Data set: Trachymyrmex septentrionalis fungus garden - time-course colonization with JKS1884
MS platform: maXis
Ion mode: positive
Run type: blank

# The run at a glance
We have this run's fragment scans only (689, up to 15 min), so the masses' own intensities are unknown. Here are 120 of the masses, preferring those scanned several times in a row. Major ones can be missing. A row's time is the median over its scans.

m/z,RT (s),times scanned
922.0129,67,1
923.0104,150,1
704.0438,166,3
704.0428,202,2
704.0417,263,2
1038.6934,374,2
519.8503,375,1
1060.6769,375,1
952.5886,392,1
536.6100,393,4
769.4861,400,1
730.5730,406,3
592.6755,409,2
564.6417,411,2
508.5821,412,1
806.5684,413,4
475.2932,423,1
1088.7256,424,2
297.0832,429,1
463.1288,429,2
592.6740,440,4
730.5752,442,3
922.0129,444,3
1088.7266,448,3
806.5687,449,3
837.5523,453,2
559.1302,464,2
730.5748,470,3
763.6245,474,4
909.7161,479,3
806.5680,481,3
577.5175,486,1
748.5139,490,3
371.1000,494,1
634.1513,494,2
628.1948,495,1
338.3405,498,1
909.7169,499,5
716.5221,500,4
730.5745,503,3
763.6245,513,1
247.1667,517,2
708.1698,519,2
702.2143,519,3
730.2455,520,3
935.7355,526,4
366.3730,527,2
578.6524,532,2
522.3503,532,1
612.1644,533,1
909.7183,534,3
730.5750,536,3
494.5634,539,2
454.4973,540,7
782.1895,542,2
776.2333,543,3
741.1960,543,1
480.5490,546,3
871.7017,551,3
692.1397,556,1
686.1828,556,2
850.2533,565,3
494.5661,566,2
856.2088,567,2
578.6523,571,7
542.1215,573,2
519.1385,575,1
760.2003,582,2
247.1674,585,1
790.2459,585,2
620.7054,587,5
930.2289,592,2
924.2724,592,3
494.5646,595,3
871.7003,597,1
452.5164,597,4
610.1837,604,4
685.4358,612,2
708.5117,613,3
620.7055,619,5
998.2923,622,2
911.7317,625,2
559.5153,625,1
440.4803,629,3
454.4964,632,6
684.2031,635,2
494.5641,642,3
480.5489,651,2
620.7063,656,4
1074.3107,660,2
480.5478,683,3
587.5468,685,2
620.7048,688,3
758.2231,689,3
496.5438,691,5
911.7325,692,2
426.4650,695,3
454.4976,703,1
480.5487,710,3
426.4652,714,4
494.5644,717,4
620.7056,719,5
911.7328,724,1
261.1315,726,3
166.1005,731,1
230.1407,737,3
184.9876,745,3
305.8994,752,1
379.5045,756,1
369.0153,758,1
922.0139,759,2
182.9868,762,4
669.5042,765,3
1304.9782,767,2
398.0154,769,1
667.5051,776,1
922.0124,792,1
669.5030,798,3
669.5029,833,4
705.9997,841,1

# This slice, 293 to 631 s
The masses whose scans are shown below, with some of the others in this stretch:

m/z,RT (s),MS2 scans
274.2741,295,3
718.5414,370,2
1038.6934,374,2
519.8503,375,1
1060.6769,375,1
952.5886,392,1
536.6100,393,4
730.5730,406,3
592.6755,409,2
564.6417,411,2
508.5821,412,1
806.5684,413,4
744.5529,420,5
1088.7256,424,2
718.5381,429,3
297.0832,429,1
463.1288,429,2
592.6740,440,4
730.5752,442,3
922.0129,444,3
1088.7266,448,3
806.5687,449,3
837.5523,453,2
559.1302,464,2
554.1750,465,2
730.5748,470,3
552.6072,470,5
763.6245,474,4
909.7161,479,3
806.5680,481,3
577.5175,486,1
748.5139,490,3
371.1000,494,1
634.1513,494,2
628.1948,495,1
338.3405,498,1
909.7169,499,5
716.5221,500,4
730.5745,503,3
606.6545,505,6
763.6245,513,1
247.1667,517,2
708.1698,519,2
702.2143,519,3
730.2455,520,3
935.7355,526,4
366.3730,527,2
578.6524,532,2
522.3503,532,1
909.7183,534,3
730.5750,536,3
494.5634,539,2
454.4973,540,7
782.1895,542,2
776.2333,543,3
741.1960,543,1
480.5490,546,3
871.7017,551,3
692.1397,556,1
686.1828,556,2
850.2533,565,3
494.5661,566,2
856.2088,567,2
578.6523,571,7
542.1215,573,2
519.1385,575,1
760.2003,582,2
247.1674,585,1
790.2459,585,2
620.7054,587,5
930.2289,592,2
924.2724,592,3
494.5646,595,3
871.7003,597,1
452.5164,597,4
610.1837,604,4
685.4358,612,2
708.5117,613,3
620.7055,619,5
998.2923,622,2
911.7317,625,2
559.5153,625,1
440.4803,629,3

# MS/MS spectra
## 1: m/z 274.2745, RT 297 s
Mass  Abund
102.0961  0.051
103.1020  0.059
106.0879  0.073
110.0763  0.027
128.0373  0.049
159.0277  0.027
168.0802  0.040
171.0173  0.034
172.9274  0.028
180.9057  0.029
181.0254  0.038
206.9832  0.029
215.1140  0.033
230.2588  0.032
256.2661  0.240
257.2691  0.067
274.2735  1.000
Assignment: Ion C16H36NO2+, likely [M+H]+ of C16H35NO2; structure open.

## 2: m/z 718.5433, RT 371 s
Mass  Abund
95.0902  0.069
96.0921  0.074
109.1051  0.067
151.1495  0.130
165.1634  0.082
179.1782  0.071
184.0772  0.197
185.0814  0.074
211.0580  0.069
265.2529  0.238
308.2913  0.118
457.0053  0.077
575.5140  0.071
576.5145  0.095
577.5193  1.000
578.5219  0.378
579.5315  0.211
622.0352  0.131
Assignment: Small ions: 151.1495 C11H19+.

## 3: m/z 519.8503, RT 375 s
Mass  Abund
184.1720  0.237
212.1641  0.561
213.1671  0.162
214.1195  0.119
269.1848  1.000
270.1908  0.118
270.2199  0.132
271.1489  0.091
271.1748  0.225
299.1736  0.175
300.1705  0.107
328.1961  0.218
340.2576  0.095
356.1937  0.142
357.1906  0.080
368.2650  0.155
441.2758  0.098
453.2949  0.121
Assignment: Unassigned.

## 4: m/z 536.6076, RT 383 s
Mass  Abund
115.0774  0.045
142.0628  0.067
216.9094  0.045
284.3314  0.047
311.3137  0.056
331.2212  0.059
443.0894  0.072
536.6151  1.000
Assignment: Best ion formula, uncertain: C37H78N+. A better scan would help confirm this.

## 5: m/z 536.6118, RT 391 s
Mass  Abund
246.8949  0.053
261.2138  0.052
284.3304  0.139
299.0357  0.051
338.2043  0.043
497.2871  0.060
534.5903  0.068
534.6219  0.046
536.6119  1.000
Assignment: Best ion formula, uncertain: C37H78N+.

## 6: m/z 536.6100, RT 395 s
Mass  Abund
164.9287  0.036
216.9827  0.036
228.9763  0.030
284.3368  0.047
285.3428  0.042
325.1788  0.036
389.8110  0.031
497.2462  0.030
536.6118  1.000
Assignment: Best ion formula, uncertain: C37H78N+. A better scan would help confirm this.

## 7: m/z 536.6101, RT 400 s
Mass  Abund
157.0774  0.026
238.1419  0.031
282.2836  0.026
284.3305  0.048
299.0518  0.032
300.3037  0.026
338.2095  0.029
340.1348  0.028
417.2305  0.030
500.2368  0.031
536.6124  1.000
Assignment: Best ion formula, uncertain: C37H78N+.

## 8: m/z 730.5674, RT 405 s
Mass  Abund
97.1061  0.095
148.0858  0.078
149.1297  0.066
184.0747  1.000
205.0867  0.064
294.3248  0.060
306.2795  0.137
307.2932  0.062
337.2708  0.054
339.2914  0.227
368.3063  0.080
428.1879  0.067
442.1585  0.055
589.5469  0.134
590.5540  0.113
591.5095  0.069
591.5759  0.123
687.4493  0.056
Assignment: Best ion formula, uncertain: C41H81NO7P+. A better scan would help confirm this.
Assigned peaks: 184.0747 C5H15NO4P+; 205.0867 C12H13O3+; 306.2795 C20H36NO+; 339.2914 C21H39O3+; 590.5540 C38H72NO3+ loss of C3H9O4P; 591.5759 C39H75O3+ loss of C2H6NO4P

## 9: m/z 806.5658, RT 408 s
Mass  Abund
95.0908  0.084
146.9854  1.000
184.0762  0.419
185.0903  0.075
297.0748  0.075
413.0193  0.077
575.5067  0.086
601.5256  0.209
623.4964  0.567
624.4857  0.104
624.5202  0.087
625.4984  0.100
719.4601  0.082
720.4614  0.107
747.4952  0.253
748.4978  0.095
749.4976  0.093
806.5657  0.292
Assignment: Likely the lipid PC 38:6 (C46H80NO8P, [M+H]+).
Assigned peaks: 146.9854 C4H4O4P+; 184.0762 C12H10NO+; 297.0748 C10H18O8P+; 575.5067 C37H67O4+; 720.4614 C40H67NO8P+ loss of C6H14; 747.4952 C43H72O8P+ loss of C3H9N; 806.5657 C46H81NO8P+ precursor

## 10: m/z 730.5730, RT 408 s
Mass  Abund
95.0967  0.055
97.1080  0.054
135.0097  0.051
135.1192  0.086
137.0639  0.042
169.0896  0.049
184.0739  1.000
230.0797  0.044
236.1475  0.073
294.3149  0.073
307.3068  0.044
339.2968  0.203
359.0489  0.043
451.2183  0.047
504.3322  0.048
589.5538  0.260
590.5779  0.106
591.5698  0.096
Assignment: Best ion formula, uncertain: C41H81NO7P+.
Assigned peaks: 184.0739 C5H15NO4P+; 230.0797 C6H17NO6P+

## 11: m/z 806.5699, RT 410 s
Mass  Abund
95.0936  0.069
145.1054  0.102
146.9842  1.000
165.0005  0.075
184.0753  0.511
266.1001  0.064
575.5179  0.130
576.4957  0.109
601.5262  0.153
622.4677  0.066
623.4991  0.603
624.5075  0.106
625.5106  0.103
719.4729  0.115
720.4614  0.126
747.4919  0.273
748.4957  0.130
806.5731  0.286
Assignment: Ion C46H81NO8P+, likely [M+H]+ of C46H80NO8P; structure open.
Assigned peaks: 146.9842 C4H4O4P+; 184.0753 C5H15NO4P+; 719.4729 C41H68O8P+ loss of C5H13N; 720.4614 C40H67NO8P+ loss of C6H14; 806.5731 C46H81NO8P+ precursor

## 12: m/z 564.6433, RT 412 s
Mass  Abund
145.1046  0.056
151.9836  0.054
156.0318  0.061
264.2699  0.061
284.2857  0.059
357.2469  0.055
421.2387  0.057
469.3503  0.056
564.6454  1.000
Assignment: Best ion formula, uncertain: C39H82N+.

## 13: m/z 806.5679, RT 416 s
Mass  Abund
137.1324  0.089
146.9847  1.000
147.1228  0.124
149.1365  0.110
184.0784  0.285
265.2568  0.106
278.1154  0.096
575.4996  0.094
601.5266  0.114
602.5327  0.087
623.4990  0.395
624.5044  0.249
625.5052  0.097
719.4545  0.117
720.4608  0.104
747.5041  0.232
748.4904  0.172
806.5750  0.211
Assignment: Likely the lipid PC 38:6 (C46H80NO8P, [M+H]+).
Assigned peaks: 137.1324 C10H17+; 146.9847 C4H4O4P+; 278.1154 C11H21NO5P+; 624.5044 C40H66NO4+ loss of C6H15O4P; 720.4608 C40H67NO8P+ loss of C6H14; 747.5041 C43H72O8P+ loss of C3H9N; 748.4904 C42H71NO8P+ loss of C4H10; 806.5750 C46H81NO8P+ precursor

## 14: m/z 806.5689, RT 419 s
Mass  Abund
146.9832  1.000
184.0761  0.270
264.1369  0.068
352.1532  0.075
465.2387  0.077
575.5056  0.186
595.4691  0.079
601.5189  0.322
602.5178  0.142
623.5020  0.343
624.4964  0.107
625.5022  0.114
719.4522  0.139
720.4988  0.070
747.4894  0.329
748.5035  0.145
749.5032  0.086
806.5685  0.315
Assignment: Best ion formula, uncertain: C46H81NO8P+. Likely class: Glycerophospholipids.
Assigned peaks: 184.0761 C12H10NO+; 264.1369 C11H23NO4P+; 352.1532 C14H27NO7P+; 575.5056 C37H67O4+; 601.5189 C39H69O4+; 602.5178 C38H68NO4+; 720.4988 C41H71NO7P+ loss of C5H10O; 748.5035 C43H73O8P+•; 806.5685 C46H81NO8P+ precursor

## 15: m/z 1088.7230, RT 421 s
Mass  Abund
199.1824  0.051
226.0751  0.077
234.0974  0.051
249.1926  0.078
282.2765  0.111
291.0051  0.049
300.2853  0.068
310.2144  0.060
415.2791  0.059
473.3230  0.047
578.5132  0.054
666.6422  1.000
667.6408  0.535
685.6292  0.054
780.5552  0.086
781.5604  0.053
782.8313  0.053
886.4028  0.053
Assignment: Best ion formula, uncertain: C54H107NO18P+.
Possible structures for C54H106NO18P [M+H]+ (probability): MIPC t18:0/24:0, CCCCCCCCCCCCCCCCCCCCCCC(O)C(=O)NC(COP(=O)(O)OC1C(O)C(O)C(O)C(O)C1OC1OC(CO)C(O)C(O)C1O)C(O)C(O)CCCCCCCCCCCCCC (13%); not listed (87%)
Assigned peaks: 234.0974 C9H16NO6+; 291.0051 C13H8O6P+; 310.2144 C14H33NO4P+; 666.6422 C42H84NO4+; 685.6292 C42H86O4P+; 781.5604 C41H82O11P+

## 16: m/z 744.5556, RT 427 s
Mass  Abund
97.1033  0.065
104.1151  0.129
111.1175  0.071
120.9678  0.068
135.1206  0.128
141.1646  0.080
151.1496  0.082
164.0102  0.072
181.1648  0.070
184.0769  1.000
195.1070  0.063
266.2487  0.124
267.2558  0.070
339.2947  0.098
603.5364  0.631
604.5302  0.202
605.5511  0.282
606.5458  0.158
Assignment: Best ion formula, uncertain: C41H79NO8P+. Likely class: Glycerophospholipids.
Assigned peaks: 111.1175 C8H15+; 141.1646 C10H21+; 151.1496 C11H19+; 184.0769 C12H10NO+; 266.2487 C17H32NO+; 603.5364 C39H71O4+ loss of C2H8NO4P; 605.5511 C39H73O4+ loss of C2H6NO4P; 606.5458 C38H72NO4+ loss of C3H7O4P

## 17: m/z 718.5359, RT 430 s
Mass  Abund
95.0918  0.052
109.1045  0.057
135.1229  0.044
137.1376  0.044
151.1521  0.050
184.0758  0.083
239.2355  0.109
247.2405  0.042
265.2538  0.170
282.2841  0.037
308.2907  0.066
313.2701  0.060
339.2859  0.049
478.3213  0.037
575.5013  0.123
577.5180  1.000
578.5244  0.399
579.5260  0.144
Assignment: The ion is C39H77NO8P+. A better scan would help confirm this.

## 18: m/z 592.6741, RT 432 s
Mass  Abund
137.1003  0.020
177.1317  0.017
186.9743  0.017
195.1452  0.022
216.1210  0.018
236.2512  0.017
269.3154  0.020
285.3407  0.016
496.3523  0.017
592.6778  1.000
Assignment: Best ion formula, uncertain: C41H86N+. A better scan would help confirm this.

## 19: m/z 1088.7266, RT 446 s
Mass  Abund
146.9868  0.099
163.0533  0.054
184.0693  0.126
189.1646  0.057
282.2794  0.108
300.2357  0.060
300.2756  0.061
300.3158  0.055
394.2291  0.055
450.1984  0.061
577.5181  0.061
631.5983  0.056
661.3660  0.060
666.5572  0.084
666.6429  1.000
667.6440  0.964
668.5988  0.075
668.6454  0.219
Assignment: Best ion formula, uncertain: C54H107NO18P+. Likely class: Sphingolipids. A better scan would help confirm this.
Possible structures for C54H106NO18P [M+H]+ (probability): MIPC t18:0/24:0, CCCCCCCCCCCCCCCCCCCCCCC(O)C(=O)NC(COP(=O)(O)OC1C(O)C(O)C(O)C(O)C1OC1OC(CO)C(O)C(O)C1O)C(O)C(O)CCCCCCCCCCCCCC (12%); not listed (88%)
Assigned peaks: 163.0533 C6H12O3P+; 189.1646 C14H21+; 282.2794 C18H36NO+; 300.2357 C20H30NO+; 666.5572 C36H76NO9+; 666.6429 C42H84NO4+

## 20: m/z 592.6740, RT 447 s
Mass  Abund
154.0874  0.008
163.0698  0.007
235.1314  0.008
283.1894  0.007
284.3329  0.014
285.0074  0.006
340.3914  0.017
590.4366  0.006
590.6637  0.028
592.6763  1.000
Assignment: Best ion formula, uncertain: C41H86N+. A better scan would help confirm this.

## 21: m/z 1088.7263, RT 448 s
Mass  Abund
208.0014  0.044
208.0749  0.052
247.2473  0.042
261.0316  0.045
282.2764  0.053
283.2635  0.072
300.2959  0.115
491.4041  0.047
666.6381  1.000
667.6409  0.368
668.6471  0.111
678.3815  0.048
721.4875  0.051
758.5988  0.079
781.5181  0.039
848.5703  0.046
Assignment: Best ion formula, uncertain: C54H107NO18P+.
Possible structures for C54H106NO18P [M+H]+ (probability): MIPC t18:0/24:0, CCCCCCCCCCCCCCCCCCCCCCC(O)C(=O)NC(COP(=O)(O)OC1C(O)C(O)C(O)C(O)C1OC1OC(CO)C(O)C(O)C1O)C(O)C(O)CCCCCCCCCCCCCC (13%); not listed (87%)
Assigned peaks: 208.0014 C5H7NO6P+; 208.0749 C7H15NO4P+; 261.0316 C13H10O4P+; 283.2635 C18H35O2+; 678.3815 C29H61NO14P+; 721.4875 C34H74O13P+; 758.5988 C39H85NO10P+

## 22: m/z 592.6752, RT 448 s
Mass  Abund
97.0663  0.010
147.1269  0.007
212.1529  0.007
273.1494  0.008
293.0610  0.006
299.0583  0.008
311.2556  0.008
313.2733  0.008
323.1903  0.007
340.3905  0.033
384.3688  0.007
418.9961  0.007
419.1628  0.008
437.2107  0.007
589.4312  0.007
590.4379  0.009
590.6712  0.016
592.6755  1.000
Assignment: The ion is C41H86N+. A better scan would help confirm this.

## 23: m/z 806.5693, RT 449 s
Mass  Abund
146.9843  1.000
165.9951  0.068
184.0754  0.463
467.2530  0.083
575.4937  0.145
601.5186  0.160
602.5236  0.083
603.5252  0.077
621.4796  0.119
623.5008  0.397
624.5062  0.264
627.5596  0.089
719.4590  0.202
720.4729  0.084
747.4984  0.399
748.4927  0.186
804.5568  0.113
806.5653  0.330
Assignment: Likely the lipid PC 38:6 (C46H80NO8P, [M+H]+).
Assigned peaks: 146.9843 C4H4O4P+; 601.5186 C39H69O4+; 747.4984 C43H72O8P+ loss of C3H9N; 748.4927 C42H71NO8P+ loss of C4H10; 806.5653 C46H81NO8P+ precursor

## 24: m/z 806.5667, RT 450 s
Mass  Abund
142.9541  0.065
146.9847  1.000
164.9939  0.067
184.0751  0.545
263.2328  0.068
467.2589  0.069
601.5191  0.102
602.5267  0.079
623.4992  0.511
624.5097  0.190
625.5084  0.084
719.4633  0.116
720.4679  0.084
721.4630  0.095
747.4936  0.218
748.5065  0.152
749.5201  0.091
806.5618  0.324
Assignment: Likely the lipid PC 38:6 (C46H80NO8P, [M+H]+).
Assigned peaks: 142.9541 C4O4P+; 146.9847 C4H4O4P+; 184.0751 C5H15NO4P+; 467.2589 C25H40O6P+; 601.5191 C39H69O4+; 602.5267 C35H73NO4P+; 720.4679 C40H67NO8P+ loss of C6H14; 748.5065 C43H73O8P+•

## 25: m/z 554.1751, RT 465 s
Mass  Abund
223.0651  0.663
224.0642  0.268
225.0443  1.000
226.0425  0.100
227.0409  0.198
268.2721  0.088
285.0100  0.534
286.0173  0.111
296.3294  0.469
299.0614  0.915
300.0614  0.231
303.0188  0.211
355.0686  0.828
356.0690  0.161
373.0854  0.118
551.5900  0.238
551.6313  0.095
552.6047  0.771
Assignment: Reads as siloxane background ion. A better scan would help confirm this.

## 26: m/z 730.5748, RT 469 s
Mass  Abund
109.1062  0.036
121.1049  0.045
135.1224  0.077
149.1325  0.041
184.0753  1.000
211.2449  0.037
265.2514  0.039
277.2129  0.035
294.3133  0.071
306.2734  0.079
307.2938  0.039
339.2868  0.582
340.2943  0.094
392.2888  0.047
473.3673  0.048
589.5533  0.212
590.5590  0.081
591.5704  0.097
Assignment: Best ion formula, uncertain: C41H81NO7P+. Likely class: Glycerophospholipids. A better scan would help confirm this.
Assigned peaks: 149.1325 C11H17+; 184.0753 C5H15NO4P+; 591.5704 C39H75O3+ loss of C2H6NO4P

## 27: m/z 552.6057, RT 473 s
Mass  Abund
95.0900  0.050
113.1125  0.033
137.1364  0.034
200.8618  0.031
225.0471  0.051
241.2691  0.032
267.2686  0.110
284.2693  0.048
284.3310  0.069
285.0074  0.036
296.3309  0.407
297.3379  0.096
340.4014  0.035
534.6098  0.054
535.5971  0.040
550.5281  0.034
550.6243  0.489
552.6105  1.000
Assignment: Best ion formula, uncertain: C37H78NO+. A better scan would help confirm this.

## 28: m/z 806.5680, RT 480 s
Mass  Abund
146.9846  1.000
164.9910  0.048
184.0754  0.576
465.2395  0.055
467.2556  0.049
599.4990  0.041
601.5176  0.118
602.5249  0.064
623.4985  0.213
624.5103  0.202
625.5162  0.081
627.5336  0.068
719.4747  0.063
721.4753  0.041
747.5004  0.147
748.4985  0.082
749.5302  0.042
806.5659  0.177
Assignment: Ion C46H81NO8P+, likely [M+H]+ of C46H80NO8P; structure open. A better scan would help confirm this.
Assigned peaks: 146.9846 C4H4O4P+; 465.2395 C25H38O6P+; 467.2556 C25H40O6P+; 747.5004 C43H72O8P+ loss of C3H9N; 748.4985 C42H71NO8P+ loss of C4H10; 806.5659 C46H81NO8P+ precursor

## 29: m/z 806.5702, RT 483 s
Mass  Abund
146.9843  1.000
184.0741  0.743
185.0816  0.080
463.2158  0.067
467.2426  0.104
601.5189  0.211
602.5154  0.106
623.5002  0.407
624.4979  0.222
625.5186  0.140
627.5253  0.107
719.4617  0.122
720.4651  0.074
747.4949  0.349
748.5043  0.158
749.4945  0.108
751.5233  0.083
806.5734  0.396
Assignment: Ion C46H81NO8P+, likely [M+H]+ of C46H80NO8P; structure open. A better scan would help confirm this.
Assigned peaks: 146.9843 C4H4O4P+; 184.0741 C5H15NO4P+; 185.0816 C9H13O4+; 467.2426 C24H38NO6P+•; 601.5189 C39H69O4+; 602.5154 C38H68NO4+; 720.4651 C40H67NO8P+ loss of C6H14; 747.4949 C43H72O8P+ loss of C3H9N; 748.5043 C43H73O8P+•; 806.5734 C46H81NO8P+ precursor

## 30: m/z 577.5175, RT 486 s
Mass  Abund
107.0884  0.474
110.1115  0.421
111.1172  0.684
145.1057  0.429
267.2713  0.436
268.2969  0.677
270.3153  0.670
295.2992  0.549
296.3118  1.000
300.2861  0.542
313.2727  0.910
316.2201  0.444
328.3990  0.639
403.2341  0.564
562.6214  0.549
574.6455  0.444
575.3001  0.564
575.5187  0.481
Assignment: Best ion formula, uncertain: C37H69O4+. Much of the strong signal is not assigned to this ion.

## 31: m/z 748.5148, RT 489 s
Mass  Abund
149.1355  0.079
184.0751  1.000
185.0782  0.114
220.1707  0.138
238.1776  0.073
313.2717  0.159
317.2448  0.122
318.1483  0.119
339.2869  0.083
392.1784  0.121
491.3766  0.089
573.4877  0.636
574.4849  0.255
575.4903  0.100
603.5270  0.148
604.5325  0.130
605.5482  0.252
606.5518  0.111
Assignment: Best ion formula, uncertain: C39H75NO10P+.
Assigned peaks: 184.0751 C5H15NO4P+; 220.1707 C14H22NO+; 318.1483 C14H25NO5P+; 491.3766 C30H51O5+; 573.4877 C37H65O4+; 574.4849 C36H64NO4+; 603.5270 C38H69NO4+•; 604.5325 C38H70NO4+ loss of CH5O6P

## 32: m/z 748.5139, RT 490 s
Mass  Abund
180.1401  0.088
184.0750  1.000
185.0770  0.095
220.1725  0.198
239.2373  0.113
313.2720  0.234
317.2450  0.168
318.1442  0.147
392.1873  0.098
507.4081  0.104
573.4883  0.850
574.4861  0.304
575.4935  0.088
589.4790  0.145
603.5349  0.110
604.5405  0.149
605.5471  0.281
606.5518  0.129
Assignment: Tentatively the lipid PS 33:1 (C39H74NO10P, [M+H]+).
Assigned peaks: 180.1401 C11H18NO+; 184.0750 C5H15NO4P+; 239.2373 C16H31O+; 507.4081 C31H55O5+; 573.4883 C37H65O4+; 574.4861 C36H64NO4+; 589.4790 C37H66O3P+

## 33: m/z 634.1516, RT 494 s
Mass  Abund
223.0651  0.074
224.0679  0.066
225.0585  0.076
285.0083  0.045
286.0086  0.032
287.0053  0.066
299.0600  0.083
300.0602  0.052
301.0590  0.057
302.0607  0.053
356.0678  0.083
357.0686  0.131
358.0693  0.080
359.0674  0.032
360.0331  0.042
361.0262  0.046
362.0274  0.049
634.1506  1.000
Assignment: Formula candidates: C30H29NNaO13+, score 0.10.

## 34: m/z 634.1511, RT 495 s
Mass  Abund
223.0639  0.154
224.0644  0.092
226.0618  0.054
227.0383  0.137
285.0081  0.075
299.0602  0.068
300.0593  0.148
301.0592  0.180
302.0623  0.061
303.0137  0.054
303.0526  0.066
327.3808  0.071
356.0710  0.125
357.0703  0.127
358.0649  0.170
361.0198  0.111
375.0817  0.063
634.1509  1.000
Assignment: Formula candidates: C30H29NNaO13+, score 0.08.

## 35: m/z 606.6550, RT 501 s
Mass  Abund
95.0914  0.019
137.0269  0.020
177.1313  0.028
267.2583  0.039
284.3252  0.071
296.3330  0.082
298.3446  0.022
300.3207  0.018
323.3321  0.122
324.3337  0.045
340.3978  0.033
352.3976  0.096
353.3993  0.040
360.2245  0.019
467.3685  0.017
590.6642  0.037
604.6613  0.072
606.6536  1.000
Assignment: Formula candidates: C41H84NO+, score 0.40.

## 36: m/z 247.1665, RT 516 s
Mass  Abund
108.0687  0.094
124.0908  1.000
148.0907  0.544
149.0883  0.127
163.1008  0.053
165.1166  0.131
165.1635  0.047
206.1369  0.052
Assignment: The ion is C12H19N6+. A better scan would help confirm this. Much of the strong signal is not assigned to this ion.

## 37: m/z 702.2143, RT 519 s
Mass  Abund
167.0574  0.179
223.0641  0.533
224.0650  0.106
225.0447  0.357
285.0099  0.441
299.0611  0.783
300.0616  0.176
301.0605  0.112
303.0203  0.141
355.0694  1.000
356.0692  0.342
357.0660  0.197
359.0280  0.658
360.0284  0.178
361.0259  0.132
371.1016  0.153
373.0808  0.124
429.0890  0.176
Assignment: Reads as siloxane background ion.

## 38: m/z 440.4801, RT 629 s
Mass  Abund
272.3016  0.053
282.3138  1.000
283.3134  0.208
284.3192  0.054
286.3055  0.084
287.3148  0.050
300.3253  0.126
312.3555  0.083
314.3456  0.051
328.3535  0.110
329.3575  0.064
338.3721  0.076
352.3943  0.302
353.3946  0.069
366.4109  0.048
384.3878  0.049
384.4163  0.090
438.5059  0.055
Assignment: The ion is C29H62NO+. A better scan would help confirm this.

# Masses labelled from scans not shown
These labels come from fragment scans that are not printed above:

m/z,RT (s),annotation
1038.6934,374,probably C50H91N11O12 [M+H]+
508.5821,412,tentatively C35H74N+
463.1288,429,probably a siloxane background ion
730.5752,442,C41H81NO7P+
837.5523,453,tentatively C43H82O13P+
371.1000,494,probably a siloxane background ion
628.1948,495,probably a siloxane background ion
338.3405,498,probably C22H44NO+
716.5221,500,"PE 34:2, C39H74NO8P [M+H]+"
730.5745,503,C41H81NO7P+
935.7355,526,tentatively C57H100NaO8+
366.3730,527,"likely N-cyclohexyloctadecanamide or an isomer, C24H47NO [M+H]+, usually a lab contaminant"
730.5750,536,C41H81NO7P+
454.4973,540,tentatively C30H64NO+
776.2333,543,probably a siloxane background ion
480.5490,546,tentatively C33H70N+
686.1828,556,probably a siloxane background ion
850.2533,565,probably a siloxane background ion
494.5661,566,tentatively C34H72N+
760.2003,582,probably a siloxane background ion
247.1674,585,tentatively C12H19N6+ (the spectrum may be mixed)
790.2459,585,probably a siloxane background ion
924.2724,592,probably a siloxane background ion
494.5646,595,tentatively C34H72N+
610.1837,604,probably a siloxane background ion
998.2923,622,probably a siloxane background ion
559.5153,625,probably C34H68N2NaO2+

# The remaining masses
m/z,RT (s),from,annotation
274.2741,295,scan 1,probably C16H35NO2 [M+H]+
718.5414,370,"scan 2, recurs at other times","unassigned (perhaps background, or a peak's tail)"
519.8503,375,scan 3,unassigned
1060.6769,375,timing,probably [M+Na]+ of the molecule that gives 1038.6934 (C50H91N11O12)
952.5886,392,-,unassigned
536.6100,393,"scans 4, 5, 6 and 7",tentatively C37H78N+
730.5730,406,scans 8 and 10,tentatively C41H81NO7P+
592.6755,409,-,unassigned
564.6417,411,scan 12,tentatively C39H82N+
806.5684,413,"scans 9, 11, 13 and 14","likely PC 38:6, C46H80NO8P [M+H]+"
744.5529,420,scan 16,tentatively C41H79NO8P+
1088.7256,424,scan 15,tentatively C54H107NO18P+
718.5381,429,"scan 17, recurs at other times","probably C39H77NO8P+ (perhaps background, or a peak's tail)"
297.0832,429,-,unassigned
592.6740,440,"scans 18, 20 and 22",tentatively C41H86N+
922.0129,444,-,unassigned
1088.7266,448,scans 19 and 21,tentatively C54H107NO18P+
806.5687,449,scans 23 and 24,"likely PC 38:6, C46H80NO8P [M+H]+"
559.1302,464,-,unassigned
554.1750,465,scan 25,probably a siloxane background ion
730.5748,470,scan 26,tentatively C41H81NO7P+
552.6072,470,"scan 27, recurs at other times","tentatively C37H78NO+ (perhaps background, or a peak's tail)"
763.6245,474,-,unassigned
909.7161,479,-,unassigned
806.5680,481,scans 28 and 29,probably C46H80NO8P [M+H]+
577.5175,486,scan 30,tentatively C37H69O4+ (the spectrum may be mixed)
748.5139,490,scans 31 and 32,"tentatively PS 33:1, C39H74NO10P [M+H]+"
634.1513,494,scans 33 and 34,unassigned
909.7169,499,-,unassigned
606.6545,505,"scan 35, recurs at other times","unassigned (perhaps background, or a peak's tail)"
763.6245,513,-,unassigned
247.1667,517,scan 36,probably C12H19N6+ (the spectrum may be mixed)
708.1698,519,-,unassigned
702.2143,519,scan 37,probably a siloxane background ion
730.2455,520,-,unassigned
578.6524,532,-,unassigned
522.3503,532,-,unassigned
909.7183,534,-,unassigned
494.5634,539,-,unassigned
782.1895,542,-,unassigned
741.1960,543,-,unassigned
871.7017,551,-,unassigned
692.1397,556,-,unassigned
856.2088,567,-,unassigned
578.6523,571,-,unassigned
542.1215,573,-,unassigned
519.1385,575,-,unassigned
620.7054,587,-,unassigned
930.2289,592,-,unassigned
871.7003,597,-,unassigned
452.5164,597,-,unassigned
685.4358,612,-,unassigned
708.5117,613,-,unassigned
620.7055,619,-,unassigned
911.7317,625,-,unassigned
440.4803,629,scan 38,probably C29H62NO+

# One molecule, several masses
- At 374 s, 2 masses probably come from one molecule, C50H91N11O12: 1038.6934 [M+H]+ and 1060.6769 [M+Na]+.